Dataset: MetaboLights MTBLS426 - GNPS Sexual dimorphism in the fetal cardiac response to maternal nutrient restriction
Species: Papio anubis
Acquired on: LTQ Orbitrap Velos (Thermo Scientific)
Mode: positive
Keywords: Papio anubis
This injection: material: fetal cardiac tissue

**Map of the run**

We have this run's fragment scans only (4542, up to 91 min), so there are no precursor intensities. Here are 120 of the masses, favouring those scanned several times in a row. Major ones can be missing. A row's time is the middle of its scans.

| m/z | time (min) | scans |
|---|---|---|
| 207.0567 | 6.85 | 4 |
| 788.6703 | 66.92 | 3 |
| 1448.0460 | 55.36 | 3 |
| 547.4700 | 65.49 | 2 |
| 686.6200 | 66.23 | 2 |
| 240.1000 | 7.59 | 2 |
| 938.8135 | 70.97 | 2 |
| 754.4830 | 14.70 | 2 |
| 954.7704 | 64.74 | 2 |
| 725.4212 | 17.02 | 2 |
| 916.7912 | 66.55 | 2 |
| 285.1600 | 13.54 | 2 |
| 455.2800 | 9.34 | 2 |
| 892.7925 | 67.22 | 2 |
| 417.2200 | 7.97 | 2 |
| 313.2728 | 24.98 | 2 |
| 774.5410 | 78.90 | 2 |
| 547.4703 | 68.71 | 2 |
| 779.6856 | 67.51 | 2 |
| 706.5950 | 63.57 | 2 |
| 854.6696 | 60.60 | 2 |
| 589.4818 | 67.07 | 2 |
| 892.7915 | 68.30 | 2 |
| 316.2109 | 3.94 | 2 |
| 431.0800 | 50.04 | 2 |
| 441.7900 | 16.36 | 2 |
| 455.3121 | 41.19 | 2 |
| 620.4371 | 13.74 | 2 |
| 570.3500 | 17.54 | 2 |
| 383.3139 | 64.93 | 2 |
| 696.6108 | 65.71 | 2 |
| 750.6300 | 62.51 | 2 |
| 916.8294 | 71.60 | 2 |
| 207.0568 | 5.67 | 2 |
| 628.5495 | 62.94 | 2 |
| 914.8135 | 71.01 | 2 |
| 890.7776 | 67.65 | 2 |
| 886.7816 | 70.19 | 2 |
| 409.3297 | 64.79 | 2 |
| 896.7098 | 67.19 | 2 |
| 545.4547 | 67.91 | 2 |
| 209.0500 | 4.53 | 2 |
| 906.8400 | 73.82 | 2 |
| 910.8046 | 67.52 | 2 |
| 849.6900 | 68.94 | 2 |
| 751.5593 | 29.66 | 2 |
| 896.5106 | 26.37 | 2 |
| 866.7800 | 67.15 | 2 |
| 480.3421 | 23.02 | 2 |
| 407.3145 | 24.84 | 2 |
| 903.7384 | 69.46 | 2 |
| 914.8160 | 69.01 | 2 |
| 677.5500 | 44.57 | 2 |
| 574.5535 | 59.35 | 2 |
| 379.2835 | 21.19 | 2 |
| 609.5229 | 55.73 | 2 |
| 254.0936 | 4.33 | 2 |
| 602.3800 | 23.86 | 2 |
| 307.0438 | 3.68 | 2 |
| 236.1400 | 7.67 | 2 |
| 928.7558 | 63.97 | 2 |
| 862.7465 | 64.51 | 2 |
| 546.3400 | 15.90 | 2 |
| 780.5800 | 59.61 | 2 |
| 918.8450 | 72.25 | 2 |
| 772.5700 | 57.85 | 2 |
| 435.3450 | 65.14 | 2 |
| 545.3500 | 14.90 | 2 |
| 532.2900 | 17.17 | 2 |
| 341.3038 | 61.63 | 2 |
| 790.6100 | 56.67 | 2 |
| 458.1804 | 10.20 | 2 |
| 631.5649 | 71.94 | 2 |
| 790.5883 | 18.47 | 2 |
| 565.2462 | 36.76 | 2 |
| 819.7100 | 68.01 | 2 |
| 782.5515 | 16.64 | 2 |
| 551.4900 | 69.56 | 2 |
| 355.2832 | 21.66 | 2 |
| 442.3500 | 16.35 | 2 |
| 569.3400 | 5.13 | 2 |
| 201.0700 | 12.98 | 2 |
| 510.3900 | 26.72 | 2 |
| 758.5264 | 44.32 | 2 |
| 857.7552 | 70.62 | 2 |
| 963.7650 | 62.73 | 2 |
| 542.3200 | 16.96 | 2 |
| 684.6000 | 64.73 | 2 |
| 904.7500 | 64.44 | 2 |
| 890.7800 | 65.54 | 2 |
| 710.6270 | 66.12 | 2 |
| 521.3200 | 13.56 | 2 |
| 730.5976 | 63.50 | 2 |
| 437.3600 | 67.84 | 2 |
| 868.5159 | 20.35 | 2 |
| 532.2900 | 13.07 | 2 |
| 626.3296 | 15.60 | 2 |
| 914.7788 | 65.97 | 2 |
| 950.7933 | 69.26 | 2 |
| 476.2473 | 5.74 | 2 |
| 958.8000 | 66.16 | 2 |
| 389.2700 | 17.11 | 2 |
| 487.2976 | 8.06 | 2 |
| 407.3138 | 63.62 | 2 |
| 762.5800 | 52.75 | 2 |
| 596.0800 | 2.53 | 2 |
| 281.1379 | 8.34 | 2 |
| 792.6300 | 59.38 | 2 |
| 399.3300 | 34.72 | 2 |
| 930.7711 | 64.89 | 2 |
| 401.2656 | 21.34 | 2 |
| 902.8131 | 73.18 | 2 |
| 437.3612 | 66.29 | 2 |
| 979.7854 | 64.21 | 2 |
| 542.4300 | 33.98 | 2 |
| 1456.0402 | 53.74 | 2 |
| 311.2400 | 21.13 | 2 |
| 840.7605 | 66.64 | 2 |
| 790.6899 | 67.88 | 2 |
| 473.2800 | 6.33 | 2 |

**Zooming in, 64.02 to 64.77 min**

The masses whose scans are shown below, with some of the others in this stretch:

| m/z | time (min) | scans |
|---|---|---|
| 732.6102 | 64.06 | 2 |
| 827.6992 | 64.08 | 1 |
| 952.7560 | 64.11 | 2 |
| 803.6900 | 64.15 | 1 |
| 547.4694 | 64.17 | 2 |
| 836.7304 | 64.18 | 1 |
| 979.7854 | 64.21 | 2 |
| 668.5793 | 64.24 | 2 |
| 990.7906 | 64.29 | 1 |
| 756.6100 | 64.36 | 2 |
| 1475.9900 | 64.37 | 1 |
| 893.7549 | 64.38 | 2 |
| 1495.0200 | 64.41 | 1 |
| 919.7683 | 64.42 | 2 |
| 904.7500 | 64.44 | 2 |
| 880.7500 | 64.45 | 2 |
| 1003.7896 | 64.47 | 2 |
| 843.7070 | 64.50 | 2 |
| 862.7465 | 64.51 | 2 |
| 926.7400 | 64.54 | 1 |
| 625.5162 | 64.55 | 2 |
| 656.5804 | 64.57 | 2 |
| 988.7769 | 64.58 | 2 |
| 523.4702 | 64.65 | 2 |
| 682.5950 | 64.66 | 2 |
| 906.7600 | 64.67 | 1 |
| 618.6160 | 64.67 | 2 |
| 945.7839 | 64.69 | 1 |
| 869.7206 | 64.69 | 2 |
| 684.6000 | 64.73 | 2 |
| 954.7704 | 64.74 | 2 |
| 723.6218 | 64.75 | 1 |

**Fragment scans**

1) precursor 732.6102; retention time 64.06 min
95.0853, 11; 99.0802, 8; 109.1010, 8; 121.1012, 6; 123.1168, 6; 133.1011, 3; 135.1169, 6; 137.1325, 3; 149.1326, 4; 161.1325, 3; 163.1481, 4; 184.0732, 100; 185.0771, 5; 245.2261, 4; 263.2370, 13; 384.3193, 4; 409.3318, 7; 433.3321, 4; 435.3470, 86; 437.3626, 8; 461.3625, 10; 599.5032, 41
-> [M+NH4]+ of TG 42:4, C45H78O6 (rule-based lipid annotation). Sum composition; the individual chains are not resolved.
Fragment ions:
m/z 95.0853 C7H11+
m/z 99.0802 C6H11O+
m/z 109.1010 C8H13+
m/z 121.1012 C9H13+
m/z 123.1168 C9H15+
m/z 135.1169 C10H15+
m/z 263.2370 C18H31O+
m/z 409.3318 C25H45O4+
m/z 433.3321 C27H45O4+
m/z 435.3470 C27H47O4+
m/z 437.3626 C27H49O4+
m/z 461.3625 C29H49O4+
m/z 599.5032 C39H67O4+

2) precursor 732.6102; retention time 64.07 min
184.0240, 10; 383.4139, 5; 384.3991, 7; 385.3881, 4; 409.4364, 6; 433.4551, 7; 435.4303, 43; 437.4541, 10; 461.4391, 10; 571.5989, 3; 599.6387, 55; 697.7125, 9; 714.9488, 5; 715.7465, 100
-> Tentative composition C45H82NO6+.

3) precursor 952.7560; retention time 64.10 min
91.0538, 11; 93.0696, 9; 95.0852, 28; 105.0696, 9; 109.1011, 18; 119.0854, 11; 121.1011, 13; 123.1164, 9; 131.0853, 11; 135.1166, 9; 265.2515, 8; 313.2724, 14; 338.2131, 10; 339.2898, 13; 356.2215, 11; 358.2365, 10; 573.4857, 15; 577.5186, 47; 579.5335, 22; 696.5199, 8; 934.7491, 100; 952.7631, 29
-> Tentative composition C59H102NO8+. (p = 0.58).
Fragment ions:
m/z 91.0538 C7H7+
m/z 93.0696 C7H9+
m/z 95.0852 C7H11+
m/z 105.0696 C8H9+
m/z 109.1011 C8H13+
m/z 119.0854 C9H11+
m/z 121.1011 C9H13+
m/z 123.1164 C9H15+
m/z 131.0853 C10H11+
m/z 135.1166 C10H15+
m/z 265.2515 C18H33O+
m/z 313.2724 C19H37O3+
m/z 339.2898 C21H39O3+
m/z 356.2215 C22H30NO3+
m/z 358.2365 C22H32NO3+
m/z 573.4857 C37H65O4+
m/z 577.5186 C37H69O4+
m/z 579.5335 C37H71O4+
m/z 696.5199 C43H70NO6+
m/z 934.7491 C59H100NO7+ (loss of H2O)
m/z 952.7631 C59H102NO8+ (precursor)

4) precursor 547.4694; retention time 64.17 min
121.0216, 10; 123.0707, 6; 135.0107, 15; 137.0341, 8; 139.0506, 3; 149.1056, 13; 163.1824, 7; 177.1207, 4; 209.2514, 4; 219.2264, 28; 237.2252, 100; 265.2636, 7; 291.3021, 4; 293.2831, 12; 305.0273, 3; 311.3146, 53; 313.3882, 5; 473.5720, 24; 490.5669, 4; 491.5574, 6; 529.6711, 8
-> Ion formula C35H63O4+; adduct and structure open. This scan alone may not settle the call. Some main peaks are unassigned, so the spectrum may be mixed.

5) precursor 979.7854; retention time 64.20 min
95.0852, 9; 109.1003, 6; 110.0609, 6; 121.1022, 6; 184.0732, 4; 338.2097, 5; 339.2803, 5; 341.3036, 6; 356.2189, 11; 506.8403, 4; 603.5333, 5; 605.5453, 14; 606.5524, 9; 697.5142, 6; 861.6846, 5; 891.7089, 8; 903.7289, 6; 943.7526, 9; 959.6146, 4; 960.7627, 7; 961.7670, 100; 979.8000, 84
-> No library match. Formula: undetermined. By mass alone: 109.1003 C8H13+, 95.0852 C7H11+.

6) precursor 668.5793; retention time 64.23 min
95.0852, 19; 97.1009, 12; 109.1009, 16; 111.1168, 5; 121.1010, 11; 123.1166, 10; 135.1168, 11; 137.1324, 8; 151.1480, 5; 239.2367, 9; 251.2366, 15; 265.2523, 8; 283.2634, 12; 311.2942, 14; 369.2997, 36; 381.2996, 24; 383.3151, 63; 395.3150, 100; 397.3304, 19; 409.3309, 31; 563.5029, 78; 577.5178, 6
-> Tentative composition C40H78NO6+.
Fragment ions:
m/z 95.0852 C7H11+
m/z 97.1009 C7H13+
m/z 109.1009 C8H13+
m/z 111.1168 C8H15+
m/z 121.1010 C9H13+
m/z 123.1166 C9H15+
m/z 135.1168 C10H15+
m/z 137.1324 C10H17+
m/z 151.1480 C11H19+
m/z 239.2367 C16H31O+
m/z 251.2366 C17H31O+
m/z 265.2523 C18H33O+
m/z 283.2634 C18H35O2+
m/z 311.2942 C20H39O2+
m/z 369.2997 C22H41O4+
m/z 381.2996 C23H41O4+
m/z 383.3151 C23H43O4+
m/z 395.3150 C24H43O4+
m/z 397.3304 C24H45O4+
m/z 409.3309 C25H45O4+
m/z 563.5029 C36H67O4+
m/z 577.5178 C37H69O4+ (loss of C3H9NO2)

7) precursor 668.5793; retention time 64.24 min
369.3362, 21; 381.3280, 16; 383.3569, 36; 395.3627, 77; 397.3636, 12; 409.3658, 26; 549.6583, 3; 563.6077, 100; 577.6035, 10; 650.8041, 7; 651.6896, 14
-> Ion formula C40H78NO6+; adduct and structure open. This scan alone may not settle the call.

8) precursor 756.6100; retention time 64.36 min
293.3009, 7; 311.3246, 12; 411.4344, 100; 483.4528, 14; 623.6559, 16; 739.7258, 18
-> Ion formula C47H82NO6+; adduct and structure open. This scan alone may not settle the call. Some main peaks are unassigned, so the spectrum may be mixed.

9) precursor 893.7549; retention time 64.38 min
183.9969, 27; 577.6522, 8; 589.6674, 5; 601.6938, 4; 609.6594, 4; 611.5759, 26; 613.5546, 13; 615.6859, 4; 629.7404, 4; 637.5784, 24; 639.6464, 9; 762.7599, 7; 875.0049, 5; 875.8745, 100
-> Tentative composition C58H101O6+.

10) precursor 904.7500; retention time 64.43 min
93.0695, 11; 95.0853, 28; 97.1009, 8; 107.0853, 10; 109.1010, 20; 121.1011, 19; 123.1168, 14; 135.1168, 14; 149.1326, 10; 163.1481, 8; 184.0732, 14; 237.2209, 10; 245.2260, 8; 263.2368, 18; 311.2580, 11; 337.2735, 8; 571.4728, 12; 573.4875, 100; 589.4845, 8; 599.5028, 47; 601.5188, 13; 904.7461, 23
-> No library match. Formula: undetermined. By mass alone: 163.1481 C12H19+, 149.1326 C11H17+, 135.1168 C10H15+, 123.1168 C9H15+, 121.1011 C9H13+, 109.1010 C8H13+, 107.0853 C8H11+, 97.1009 C7H13+, 95.0853 C7H11+, 93.0695 C7H9+.

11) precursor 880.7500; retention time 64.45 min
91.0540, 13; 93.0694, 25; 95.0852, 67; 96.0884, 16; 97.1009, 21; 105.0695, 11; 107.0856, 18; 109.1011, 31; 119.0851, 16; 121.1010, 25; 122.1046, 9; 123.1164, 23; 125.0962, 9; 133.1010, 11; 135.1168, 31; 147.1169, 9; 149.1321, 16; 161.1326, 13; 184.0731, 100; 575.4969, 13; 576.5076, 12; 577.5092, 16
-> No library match. Formula: undetermined. By mass alone: 161.1326 C12H17+, 149.1321 C11H17+, 147.1169 C11H15+, 135.1168 C10H15+, 133.1010 C10H13+, 125.0962 C8H13O+, 123.1164 C9H15+, 121.1010 C9H13+, 119.0851 C9H11+, 109.1011 C8H13+, 107.0856 C8H11+, 105.0695 C8H9+, 97.1009 C7H13+, 95.0852 C7H11+, 93.0694 C7H9+, 91.0540 C7H7+.

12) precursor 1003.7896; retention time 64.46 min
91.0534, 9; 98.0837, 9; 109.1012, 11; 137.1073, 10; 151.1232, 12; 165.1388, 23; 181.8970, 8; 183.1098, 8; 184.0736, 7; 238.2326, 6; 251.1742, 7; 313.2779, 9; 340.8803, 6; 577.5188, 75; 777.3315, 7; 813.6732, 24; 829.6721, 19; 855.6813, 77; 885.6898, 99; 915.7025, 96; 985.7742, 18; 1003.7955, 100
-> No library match. Formula: undetermined. By mass alone: 165.1388 C10H17N2+, 151.1232 C9H15N2+, 137.1073 C8H13N2+, 109.1012 C8H13+, 91.0534 C7H7+.

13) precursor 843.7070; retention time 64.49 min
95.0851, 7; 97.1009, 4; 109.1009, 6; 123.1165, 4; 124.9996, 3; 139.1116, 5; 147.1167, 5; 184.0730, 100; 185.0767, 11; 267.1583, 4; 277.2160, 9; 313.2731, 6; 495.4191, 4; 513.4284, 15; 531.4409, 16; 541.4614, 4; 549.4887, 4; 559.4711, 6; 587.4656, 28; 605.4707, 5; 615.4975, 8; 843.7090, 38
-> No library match. Formula: undetermined. By mass alone: 109.1009 C8H13+, 95.0851 C7H11+.

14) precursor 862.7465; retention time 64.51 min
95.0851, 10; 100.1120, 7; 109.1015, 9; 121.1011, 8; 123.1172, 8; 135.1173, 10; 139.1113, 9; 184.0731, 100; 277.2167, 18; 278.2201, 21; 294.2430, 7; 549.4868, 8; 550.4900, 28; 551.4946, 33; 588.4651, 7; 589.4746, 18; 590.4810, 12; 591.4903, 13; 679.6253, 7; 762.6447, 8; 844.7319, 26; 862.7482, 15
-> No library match. Formula: undetermined. By mass alone: 135.1173 C10H15+, 123.1172 C9H15+, 121.1011 C9H13+, 109.1015 C8H13+, 100.1120 C6H14N+, 95.0851 C7H11+.

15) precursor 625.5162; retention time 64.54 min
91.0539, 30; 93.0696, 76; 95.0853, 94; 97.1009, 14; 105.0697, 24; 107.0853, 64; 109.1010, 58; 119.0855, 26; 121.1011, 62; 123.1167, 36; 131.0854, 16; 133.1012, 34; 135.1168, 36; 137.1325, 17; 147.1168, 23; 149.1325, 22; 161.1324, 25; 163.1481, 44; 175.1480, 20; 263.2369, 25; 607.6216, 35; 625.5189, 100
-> C41H69O4+; most likely C41H70O5 as [M+H-H2O]+. No structure assigned. (p = 0.85). Class: Glycerolipids.
Fragment ions:
m/z 91.0539 C7H7+
m/z 93.0696 C7H9+
m/z 95.0853 C7H11+
m/z 97.1009 C7H13+
m/z 105.0697 C8H9+
m/z 107.0853 C8H11+
m/z 109.1010 C8H13+
m/z 119.0855 C9H11+
m/z 121.1011 C9H13+
m/z 123.1167 C9H15+
m/z 131.0854 C10H11+
m/z 133.1012 C10H13+
m/z 135.1168 C10H15+
m/z 137.1325 C10H17+
m/z 147.1168 C11H15+
m/z 149.1325 C11H17+
m/z 161.1324 C12H17+
m/z 163.1481 C12H19+
m/z 175.1480 C13H19+
m/z 263.2369 C18H31O+
m/z 625.5189 C41H69O4+ (precursor)

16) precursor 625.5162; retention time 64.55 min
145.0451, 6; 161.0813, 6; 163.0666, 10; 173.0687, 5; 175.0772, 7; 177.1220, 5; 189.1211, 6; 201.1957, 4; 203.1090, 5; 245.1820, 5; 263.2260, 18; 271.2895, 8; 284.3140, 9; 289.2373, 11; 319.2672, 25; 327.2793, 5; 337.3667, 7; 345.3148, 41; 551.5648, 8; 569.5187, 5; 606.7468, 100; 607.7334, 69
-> Ion formula C41H69O4+; adduct and structure open. This scan alone may not settle the call. Some main peaks are unassigned, so the spectrum may be mixed.

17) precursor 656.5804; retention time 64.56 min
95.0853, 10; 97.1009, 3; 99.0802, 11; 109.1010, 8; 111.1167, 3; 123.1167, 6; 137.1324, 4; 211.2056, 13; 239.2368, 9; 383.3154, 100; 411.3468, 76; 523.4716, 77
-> Level 3: TG 36:0 | C39H74O6 | [M+NH4]+.
Fragment ions:
m/z 95.0853 C7H11+
m/z 99.0802 C6H11O+
m/z 109.1010 C8H13+
m/z 123.1167 C9H15+
m/z 211.2056 C14H27O+
m/z 239.2368 C16H31O+
m/z 383.3154 C23H43O4+
m/z 411.3468 C25H47O4+
m/z 523.4716 C33H63O4+

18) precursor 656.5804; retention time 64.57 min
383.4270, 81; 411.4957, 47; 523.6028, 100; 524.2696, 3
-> Tentative composition C39H78NO6+.

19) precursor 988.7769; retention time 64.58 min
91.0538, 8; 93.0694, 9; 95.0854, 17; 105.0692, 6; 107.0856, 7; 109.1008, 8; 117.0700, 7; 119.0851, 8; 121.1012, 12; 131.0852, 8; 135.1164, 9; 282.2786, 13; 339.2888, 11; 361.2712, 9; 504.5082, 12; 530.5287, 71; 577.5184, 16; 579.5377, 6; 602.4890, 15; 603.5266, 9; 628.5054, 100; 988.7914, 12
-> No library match. Formula: undetermined. By mass alone: 135.1164 C10H15+, 131.0852 C10H11+, 121.1012 C9H13+, 119.0851 C9H11+, 117.0700 C9H9+, 109.1008 C8H13+, 107.0856 C8H11+, 105.0692 C8H9+, 95.0854 C7H11+, 93.0694 C7H9+, 91.0538 C7H7+.

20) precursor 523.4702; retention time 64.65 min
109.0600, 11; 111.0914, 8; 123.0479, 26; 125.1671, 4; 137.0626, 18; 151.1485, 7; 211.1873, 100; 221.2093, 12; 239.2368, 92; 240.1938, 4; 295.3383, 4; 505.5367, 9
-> Ion formula C33H63O4+; adduct and structure open. This scan alone may not settle the call.

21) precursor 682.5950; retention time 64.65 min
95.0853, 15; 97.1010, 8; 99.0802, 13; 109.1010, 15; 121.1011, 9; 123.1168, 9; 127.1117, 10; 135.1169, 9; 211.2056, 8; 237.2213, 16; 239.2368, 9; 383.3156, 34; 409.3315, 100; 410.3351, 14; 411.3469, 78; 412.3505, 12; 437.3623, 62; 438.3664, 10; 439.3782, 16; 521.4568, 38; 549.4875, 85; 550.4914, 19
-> [M+NH4]+ of TG 38:1, C41H76O6 (rule-based lipid annotation).
Fragment ions:
m/z 95.0853 C7H11+
m/z 97.1010 C7H13+
m/z 99.0802 C6H11O+
m/z 109.1010 C8H13+
m/z 121.1011 C9H13+
m/z 123.1168 C9H15+
m/z 127.1117 C8H15O+
m/z 135.1169 C10H15+
m/z 211.2056 C14H27O+
m/z 237.2213 C16H29O+
m/z 239.2368 C16H31O+
m/z 383.3156 C23H43O4+
m/z 409.3315 C25H45O4+
m/z 411.3469 C25H47O4+
m/z 437.3623 C27H49O4+
m/z 439.3782 C27H51O4+
m/z 521.4568 C33H61O4+
m/z 549.4875 C35H65O4+

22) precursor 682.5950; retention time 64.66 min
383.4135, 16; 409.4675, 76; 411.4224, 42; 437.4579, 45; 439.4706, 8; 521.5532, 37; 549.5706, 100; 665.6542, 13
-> Ion formula C41H80NO6+; adduct and structure open. This scan alone may not settle the call.

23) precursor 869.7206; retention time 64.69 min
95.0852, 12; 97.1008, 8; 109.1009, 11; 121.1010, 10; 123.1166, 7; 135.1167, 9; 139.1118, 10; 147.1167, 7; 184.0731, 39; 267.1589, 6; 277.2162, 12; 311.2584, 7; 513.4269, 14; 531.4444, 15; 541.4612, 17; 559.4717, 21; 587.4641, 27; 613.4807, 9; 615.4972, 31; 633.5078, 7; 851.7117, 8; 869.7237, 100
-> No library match. Formula: undetermined. Mass differences fit H2O to 851.7117. By mass alone: 147.1167 C11H15+, 139.1118 C9H15O+, 135.1167 C10H15+, 123.1166 C9H15+, 121.1010 C9H13+, 109.1009 C8H13+, 97.1008 C7H13+, 95.0852 C7H11+.

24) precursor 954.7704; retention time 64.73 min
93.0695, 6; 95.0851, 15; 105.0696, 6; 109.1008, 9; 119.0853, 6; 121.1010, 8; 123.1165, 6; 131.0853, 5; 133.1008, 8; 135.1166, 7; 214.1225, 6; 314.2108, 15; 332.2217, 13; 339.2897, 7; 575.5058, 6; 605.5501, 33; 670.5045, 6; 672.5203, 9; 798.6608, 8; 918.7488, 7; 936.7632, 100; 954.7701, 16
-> Tentative composition C59H104NO8+. (p = 0.57).
Fragment ions:
m/z 93.0695 C7H9+
m/z 95.0851 C7H11+
m/z 105.0696 C8H9+
m/z 109.1008 C8H13+
m/z 119.0853 C9H11+
m/z 121.1010 C9H13+
m/z 123.1165 C9H15+
m/z 131.0853 C10H11+
m/z 133.1008 C10H13+
m/z 135.1166 C10H15+
m/z 214.1225 C14H16NO+
m/z 314.2108 C20H28NO2+
m/z 332.2217 C20H30NO3+
m/z 339.2897 C21H39O3+
m/z 605.5501 C39H73O4+
m/z 670.5045 C41H68NO6+
m/z 672.5203 C41H70NO6+
m/z 798.6608 C50H88NO6+
m/z 918.7488 C59H100NO6+ (loss of 2 H2O)
m/z 936.7632 C59H102NO7+ (loss of H2O)
m/z 954.7701 C59H104NO8+ (precursor)

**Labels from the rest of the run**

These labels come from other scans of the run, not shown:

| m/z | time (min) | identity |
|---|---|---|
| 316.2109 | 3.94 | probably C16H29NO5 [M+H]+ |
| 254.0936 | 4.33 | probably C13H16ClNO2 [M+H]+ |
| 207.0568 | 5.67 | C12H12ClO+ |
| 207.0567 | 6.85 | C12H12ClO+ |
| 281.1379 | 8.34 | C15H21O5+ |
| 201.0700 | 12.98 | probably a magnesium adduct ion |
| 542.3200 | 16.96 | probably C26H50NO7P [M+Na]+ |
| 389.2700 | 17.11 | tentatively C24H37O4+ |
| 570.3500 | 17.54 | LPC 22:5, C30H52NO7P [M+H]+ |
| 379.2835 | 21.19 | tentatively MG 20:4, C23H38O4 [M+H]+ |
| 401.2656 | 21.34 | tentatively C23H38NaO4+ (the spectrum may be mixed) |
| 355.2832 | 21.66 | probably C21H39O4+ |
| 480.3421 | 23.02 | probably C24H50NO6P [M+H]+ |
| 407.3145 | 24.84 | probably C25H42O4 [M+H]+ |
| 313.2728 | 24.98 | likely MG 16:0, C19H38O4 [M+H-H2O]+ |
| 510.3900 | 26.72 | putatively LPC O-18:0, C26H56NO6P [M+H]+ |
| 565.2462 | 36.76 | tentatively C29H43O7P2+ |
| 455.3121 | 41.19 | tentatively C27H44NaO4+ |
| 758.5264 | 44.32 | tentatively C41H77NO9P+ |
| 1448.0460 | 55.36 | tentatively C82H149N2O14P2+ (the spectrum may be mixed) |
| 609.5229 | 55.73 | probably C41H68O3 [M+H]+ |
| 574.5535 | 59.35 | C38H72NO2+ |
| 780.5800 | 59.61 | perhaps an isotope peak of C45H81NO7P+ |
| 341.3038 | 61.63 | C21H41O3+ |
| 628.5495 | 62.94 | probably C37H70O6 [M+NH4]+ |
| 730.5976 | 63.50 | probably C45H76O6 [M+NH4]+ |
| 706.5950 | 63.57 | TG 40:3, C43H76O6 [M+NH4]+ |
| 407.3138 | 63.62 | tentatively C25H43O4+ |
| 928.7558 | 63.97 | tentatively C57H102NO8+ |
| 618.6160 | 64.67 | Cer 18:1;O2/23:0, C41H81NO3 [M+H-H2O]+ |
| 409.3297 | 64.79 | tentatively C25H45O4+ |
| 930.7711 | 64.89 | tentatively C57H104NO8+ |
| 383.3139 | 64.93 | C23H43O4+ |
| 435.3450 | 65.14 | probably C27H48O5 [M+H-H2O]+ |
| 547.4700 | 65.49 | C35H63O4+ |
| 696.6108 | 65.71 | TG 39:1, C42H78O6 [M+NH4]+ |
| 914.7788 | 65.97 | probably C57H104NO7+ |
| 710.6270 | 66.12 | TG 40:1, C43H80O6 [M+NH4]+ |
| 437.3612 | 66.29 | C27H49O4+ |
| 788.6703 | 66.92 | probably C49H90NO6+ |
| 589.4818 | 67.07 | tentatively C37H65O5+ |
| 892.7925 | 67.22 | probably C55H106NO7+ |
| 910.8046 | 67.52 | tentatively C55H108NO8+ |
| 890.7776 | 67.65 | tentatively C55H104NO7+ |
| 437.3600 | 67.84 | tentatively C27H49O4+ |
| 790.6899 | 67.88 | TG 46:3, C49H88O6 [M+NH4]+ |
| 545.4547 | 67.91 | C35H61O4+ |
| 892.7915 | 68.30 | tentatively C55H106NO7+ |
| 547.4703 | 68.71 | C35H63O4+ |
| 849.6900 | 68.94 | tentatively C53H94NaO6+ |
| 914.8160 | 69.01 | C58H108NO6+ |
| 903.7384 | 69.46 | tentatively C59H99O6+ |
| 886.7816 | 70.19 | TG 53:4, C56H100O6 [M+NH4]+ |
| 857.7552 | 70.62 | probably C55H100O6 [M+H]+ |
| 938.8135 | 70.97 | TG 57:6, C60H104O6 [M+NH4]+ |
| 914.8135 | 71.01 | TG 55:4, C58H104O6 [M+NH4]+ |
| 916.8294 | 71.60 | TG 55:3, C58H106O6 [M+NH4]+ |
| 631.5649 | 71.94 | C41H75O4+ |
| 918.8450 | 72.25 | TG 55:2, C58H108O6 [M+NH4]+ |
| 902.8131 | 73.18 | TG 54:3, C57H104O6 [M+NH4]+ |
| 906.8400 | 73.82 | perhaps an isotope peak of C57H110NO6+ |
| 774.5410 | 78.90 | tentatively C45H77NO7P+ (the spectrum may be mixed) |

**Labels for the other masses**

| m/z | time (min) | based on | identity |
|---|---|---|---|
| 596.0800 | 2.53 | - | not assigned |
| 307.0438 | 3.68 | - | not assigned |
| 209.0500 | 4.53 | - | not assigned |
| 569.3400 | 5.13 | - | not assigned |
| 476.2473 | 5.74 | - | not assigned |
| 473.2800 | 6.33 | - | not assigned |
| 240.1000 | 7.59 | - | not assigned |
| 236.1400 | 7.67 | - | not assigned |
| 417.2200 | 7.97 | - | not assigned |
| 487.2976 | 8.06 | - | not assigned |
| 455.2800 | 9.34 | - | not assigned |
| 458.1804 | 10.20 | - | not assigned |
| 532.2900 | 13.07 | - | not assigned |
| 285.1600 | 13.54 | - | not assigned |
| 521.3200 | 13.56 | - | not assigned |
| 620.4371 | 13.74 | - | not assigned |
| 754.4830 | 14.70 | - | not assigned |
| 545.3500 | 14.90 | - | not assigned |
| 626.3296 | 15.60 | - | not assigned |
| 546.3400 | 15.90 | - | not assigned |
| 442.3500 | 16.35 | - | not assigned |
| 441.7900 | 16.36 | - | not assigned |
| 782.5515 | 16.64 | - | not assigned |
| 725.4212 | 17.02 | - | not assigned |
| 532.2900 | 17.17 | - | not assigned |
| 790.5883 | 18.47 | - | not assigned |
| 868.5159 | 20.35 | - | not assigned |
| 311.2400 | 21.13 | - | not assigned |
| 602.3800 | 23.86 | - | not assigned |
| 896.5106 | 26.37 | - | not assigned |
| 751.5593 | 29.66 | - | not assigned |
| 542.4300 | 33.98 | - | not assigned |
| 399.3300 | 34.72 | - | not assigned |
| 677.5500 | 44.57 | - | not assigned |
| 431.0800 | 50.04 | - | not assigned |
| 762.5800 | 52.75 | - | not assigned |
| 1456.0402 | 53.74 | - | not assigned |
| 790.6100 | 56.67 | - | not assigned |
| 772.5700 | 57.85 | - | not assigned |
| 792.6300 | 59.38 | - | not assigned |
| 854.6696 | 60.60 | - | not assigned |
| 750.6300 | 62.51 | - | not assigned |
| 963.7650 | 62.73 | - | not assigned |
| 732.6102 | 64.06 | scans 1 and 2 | TG 42:4, C45H78O6 [M+NH4]+ |
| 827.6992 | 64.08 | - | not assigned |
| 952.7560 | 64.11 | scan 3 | tentatively C59H102NO8+ |
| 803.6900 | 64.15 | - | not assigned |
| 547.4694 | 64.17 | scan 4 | probably C35H63O4+ (the spectrum may be mixed) |
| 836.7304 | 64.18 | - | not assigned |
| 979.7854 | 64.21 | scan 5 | not assigned |
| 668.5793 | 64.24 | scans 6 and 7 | tentatively C40H78NO6+ |
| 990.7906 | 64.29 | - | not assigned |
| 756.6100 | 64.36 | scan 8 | probably C47H82NO6+ (the spectrum may be mixed) |
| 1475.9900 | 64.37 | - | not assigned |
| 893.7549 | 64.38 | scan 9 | tentatively C58H101O6+ |
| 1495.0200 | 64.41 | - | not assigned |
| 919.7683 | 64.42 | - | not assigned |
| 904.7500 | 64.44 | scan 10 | not assigned |
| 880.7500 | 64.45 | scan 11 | not assigned |
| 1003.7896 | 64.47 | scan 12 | not assigned |
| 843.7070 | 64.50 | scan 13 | not assigned |
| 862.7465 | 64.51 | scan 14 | not assigned |
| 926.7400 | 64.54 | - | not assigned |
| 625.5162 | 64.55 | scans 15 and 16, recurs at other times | probably C41H70O5 [M+H-H2O]+ (perhaps background, or a peak's tail) |
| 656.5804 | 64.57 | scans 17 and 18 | TG 36:0, C39H74O6 [M+NH4]+ |
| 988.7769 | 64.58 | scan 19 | not assigned |
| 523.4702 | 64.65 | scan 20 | probably C33H63O4+ |
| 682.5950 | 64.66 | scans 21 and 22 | TG 38:1, C41H76O6 [M+NH4]+ |
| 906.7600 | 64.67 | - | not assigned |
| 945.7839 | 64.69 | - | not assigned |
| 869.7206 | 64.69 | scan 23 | not assigned |
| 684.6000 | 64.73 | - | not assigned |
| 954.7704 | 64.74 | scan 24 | tentatively C59H104NO8+ |
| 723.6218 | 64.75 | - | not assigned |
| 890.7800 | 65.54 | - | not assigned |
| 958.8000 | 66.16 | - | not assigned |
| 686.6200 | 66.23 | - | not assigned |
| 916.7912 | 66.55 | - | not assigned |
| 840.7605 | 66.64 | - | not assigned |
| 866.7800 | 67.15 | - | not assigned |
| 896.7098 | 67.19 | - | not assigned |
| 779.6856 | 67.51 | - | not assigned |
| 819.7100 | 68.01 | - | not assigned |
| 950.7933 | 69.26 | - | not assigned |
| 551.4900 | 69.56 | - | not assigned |